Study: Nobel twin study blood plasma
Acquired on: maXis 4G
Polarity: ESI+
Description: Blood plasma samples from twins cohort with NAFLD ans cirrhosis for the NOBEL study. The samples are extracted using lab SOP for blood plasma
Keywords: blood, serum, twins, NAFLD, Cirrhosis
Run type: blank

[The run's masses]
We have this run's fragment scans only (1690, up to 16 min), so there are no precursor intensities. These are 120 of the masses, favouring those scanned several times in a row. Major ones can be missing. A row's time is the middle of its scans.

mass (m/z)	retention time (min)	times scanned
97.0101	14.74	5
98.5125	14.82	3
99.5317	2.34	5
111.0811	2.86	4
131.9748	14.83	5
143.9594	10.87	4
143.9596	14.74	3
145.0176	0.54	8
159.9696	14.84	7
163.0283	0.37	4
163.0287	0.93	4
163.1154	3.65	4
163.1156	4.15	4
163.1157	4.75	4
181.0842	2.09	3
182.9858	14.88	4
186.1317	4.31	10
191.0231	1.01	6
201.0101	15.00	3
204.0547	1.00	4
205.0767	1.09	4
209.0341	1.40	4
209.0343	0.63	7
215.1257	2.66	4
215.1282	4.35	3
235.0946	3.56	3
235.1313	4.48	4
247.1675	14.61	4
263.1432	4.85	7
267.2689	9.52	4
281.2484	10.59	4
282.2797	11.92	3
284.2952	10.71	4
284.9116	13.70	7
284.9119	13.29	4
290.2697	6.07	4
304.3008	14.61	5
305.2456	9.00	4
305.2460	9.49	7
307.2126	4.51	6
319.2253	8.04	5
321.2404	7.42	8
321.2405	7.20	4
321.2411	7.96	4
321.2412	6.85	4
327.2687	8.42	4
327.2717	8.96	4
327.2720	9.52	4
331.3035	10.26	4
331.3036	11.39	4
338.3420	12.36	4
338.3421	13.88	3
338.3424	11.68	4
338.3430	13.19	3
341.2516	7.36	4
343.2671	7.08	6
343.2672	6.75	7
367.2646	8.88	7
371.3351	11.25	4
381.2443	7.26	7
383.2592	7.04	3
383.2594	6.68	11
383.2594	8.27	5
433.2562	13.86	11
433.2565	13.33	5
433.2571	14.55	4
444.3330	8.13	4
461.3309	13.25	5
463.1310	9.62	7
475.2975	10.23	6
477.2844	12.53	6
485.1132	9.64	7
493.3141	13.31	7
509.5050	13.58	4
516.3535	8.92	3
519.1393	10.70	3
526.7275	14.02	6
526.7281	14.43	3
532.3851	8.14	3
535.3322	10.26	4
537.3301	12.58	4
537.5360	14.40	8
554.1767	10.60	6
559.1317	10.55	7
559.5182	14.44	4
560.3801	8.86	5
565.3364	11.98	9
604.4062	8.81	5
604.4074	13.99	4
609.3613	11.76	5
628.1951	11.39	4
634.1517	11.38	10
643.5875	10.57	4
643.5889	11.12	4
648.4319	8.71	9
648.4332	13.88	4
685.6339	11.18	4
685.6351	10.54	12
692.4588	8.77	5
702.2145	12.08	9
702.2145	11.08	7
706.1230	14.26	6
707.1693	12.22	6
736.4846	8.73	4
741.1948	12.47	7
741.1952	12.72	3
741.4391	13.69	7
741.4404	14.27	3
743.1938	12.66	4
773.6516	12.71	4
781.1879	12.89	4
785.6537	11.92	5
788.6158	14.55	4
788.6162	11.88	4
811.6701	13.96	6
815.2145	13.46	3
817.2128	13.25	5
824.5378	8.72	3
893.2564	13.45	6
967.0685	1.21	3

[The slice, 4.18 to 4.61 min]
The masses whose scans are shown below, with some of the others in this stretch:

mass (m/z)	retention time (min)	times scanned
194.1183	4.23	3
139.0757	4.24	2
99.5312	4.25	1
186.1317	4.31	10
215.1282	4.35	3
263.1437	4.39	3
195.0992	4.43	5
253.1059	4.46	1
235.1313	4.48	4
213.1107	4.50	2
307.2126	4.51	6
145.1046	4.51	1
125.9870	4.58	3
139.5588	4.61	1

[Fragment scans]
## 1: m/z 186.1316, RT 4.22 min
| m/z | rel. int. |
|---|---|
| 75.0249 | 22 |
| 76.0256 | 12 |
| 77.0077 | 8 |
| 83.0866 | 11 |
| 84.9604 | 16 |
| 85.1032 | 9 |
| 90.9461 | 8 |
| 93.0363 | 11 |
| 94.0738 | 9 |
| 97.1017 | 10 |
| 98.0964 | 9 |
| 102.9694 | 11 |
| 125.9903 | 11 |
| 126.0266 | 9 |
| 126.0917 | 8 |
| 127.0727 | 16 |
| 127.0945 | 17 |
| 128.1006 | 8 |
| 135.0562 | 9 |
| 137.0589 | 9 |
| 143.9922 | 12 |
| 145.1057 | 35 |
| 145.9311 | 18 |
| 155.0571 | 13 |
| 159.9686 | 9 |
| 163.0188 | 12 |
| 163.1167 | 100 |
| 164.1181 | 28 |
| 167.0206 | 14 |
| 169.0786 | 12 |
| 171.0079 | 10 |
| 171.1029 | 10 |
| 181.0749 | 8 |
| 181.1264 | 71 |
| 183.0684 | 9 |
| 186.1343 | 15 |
By mass alone: 98.0964 C6H12N+, 97.1017 C7H13+. Formula: undetermined. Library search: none.

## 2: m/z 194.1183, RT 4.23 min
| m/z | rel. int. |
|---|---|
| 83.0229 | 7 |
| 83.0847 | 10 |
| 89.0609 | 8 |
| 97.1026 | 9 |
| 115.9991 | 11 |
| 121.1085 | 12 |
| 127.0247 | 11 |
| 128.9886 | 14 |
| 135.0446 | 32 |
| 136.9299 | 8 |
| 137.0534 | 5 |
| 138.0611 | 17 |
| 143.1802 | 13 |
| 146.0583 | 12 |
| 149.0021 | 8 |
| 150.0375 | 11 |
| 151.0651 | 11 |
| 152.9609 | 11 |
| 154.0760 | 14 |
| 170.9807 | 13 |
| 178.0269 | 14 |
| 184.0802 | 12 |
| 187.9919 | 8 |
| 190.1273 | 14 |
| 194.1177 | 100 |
Best ion formula, uncertain: C11H16NO2+. This scan alone may not settle the call. Much of the strong signal is not assigned to this ion.

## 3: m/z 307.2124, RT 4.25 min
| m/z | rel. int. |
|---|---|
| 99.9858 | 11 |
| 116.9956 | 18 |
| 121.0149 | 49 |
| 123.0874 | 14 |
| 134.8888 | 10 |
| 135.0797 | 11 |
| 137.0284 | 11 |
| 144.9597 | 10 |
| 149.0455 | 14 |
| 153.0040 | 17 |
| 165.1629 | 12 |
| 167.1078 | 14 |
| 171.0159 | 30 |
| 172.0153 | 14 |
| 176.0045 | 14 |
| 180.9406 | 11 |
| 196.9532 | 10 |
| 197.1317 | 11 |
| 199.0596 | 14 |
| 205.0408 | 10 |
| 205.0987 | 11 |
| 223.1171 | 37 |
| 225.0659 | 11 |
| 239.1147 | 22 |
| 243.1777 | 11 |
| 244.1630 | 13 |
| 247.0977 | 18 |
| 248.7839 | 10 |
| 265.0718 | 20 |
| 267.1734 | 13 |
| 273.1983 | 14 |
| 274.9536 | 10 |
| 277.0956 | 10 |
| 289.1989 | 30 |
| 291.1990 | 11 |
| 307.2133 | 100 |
By mass alone: 165.1629 C12H21+. Formula: undetermined. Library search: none.

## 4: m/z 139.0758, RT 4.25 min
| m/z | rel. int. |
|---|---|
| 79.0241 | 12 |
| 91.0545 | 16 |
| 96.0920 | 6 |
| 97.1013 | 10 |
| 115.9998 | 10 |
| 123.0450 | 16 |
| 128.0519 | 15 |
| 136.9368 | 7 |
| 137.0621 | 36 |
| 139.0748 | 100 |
Best ion formula, uncertain: C8H11O2+.

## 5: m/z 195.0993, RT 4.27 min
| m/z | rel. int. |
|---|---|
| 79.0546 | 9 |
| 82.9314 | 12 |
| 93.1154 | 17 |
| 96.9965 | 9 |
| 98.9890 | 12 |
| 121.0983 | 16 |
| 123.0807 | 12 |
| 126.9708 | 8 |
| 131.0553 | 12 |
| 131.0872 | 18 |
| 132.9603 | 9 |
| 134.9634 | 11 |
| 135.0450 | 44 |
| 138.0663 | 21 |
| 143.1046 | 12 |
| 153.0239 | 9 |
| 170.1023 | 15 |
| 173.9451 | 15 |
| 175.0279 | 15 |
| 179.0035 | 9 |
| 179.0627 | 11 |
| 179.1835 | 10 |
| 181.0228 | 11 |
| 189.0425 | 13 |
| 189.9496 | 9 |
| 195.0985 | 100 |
Precursor loses C2H2O3 to 121.0983. By mass alone: 123.0807 C8H11O+. Formula: undetermined. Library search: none.

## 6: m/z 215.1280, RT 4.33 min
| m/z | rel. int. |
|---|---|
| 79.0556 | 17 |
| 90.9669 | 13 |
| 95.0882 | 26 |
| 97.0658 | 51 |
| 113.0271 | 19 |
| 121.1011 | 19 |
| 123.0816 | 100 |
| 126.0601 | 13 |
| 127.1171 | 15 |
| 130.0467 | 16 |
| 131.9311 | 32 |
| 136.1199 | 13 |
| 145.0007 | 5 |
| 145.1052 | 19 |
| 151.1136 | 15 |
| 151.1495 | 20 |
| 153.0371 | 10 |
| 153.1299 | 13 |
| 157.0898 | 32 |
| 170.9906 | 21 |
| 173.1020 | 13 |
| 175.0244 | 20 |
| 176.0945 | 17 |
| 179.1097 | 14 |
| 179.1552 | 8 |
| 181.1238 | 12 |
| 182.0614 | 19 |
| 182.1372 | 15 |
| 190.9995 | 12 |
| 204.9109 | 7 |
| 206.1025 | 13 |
Best ion formula, uncertain: C11H19O4+. This ion alone may not settle the call. Much of the strong signal is not assigned to this ion.

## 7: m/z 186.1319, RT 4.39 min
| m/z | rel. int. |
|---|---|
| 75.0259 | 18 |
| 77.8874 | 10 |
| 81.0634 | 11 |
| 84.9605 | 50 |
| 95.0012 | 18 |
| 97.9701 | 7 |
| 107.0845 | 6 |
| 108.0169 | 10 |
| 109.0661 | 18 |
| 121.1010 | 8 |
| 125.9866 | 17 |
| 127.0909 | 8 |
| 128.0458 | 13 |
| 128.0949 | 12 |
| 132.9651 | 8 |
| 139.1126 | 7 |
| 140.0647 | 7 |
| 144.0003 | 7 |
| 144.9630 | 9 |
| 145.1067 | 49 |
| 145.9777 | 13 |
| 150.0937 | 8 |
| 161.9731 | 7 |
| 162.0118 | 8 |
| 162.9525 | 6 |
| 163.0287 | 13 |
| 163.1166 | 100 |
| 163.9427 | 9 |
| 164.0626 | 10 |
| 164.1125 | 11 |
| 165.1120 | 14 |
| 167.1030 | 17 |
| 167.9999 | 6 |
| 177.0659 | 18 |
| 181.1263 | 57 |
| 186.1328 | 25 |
Formula: undetermined. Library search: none.

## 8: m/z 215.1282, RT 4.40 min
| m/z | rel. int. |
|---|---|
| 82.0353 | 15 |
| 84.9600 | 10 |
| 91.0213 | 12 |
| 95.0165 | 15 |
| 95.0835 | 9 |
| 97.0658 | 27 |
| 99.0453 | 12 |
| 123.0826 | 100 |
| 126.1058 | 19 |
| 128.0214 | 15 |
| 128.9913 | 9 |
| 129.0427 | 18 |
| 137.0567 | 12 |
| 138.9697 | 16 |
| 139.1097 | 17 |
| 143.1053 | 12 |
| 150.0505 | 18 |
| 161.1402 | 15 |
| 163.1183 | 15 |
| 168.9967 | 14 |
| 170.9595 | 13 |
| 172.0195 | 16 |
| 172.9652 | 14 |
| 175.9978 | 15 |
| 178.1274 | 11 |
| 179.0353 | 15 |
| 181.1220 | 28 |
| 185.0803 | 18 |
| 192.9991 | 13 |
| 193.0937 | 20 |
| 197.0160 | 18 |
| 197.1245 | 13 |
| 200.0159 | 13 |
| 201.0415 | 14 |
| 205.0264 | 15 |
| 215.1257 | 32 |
Best ion formula, uncertain: C11H19O4+. The call may need more than this one scan. Much of the strong signal is not assigned to this ion.

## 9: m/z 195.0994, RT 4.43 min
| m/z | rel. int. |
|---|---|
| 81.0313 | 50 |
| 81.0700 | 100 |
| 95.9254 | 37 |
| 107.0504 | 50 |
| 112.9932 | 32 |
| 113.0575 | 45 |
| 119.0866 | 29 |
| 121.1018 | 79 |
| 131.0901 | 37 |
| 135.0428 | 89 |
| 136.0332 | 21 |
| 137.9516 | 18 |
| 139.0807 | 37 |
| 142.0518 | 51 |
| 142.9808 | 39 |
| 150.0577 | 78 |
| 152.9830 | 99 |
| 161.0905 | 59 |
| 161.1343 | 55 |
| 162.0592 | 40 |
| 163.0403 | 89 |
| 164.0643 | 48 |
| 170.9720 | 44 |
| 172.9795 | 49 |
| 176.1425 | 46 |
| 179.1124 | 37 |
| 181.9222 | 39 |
By mass alone: 81.0700 C6H9+. Formula: undetermined. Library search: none.

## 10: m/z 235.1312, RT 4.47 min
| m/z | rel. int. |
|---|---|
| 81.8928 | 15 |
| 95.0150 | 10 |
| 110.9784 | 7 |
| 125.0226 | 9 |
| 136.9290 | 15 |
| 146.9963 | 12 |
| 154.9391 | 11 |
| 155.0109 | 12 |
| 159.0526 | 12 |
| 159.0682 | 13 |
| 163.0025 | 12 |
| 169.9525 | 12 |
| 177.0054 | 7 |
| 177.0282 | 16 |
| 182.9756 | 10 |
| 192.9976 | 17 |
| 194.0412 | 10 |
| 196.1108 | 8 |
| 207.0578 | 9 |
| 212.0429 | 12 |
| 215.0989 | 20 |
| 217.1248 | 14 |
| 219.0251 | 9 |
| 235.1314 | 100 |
Best ion formula, uncertain: C12H20NaO3+. This ion alone may not settle the call. Much of the strong signal is not assigned to this ion.

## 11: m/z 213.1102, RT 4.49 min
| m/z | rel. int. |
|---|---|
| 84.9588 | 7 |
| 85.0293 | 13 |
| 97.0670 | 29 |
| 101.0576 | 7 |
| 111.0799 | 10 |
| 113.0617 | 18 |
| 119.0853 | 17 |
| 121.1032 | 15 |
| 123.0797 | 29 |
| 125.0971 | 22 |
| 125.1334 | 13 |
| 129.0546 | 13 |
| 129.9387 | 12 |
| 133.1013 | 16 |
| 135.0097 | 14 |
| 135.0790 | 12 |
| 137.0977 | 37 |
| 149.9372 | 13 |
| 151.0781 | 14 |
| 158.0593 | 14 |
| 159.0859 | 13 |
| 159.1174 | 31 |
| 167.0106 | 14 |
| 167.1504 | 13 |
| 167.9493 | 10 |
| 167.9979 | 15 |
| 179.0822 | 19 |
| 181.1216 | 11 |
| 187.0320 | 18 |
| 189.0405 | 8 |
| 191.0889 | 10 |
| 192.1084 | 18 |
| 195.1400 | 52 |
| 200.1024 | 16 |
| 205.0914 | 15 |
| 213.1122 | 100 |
By mass alone: 129.0546 C6H9O3+, 119.0853 C9H11+. Formula: undetermined. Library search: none.

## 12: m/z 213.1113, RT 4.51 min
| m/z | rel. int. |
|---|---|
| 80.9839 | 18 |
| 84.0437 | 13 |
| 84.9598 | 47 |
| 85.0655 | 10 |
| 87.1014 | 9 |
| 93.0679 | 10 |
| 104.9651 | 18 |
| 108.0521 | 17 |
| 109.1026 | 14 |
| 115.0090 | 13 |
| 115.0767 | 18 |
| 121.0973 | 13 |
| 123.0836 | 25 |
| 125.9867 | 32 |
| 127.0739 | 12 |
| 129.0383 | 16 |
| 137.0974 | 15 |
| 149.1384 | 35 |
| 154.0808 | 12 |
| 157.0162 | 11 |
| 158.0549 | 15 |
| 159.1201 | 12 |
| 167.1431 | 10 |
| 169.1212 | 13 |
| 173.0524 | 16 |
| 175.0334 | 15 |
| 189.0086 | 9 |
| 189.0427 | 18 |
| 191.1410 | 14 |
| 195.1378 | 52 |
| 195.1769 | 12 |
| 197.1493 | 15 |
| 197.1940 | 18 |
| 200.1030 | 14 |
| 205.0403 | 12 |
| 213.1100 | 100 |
Precursor loses CO2 to 169.1212. By mass alone: 121.0973 C4H13N2O2+, 85.0655 C5H9O+. Formula: undetermined. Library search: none.

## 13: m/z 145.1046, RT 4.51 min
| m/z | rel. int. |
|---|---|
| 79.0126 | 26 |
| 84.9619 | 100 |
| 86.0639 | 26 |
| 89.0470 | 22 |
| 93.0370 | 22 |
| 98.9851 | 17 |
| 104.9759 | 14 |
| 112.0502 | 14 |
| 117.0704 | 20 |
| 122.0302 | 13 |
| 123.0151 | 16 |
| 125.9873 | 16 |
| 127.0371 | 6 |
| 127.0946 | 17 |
Precursor loses H2O to 127.0946. Formula: undetermined. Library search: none.

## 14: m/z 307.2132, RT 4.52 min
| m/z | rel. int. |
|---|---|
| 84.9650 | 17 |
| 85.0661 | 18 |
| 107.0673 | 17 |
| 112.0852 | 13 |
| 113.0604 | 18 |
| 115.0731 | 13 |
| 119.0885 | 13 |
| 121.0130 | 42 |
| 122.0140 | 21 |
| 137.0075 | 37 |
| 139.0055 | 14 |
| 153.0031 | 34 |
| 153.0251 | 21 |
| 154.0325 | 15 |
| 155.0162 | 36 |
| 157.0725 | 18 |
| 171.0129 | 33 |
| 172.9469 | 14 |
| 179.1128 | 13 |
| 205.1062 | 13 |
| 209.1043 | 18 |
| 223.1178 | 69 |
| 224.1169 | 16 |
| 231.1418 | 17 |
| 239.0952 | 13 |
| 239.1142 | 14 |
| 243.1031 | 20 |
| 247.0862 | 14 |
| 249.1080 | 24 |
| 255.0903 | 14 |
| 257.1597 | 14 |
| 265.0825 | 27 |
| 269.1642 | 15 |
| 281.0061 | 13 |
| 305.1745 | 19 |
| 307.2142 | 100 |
Formula: undetermined. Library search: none.

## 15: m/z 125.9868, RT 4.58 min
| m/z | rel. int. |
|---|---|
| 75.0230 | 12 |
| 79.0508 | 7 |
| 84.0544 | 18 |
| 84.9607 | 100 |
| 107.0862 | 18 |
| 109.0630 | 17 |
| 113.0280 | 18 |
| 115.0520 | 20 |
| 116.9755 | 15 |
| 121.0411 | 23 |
Reads as inorganic or metal-containing ion. This scan alone may not settle the call.

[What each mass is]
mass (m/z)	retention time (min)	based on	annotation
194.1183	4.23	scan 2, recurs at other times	tentatively C11H16NO2+ (the spectrum may be mixed) (perhaps background, or a peak's tail)
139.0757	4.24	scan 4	tentatively C8H11O2+
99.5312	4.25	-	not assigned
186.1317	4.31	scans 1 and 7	not assigned
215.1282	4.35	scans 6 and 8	tentatively C11H19O4+ (the spectrum may be mixed)
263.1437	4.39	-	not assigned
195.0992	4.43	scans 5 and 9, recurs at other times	not assigned (perhaps background, or a peak's tail)
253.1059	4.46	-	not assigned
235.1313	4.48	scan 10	tentatively C12H20NaO3+ (the spectrum may be mixed)
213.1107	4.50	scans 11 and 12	not assigned
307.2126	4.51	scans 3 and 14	not assigned
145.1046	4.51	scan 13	not assigned
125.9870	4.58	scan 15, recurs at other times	probably an inorganic or metal-containing ion (perhaps background, or a peak's tail)
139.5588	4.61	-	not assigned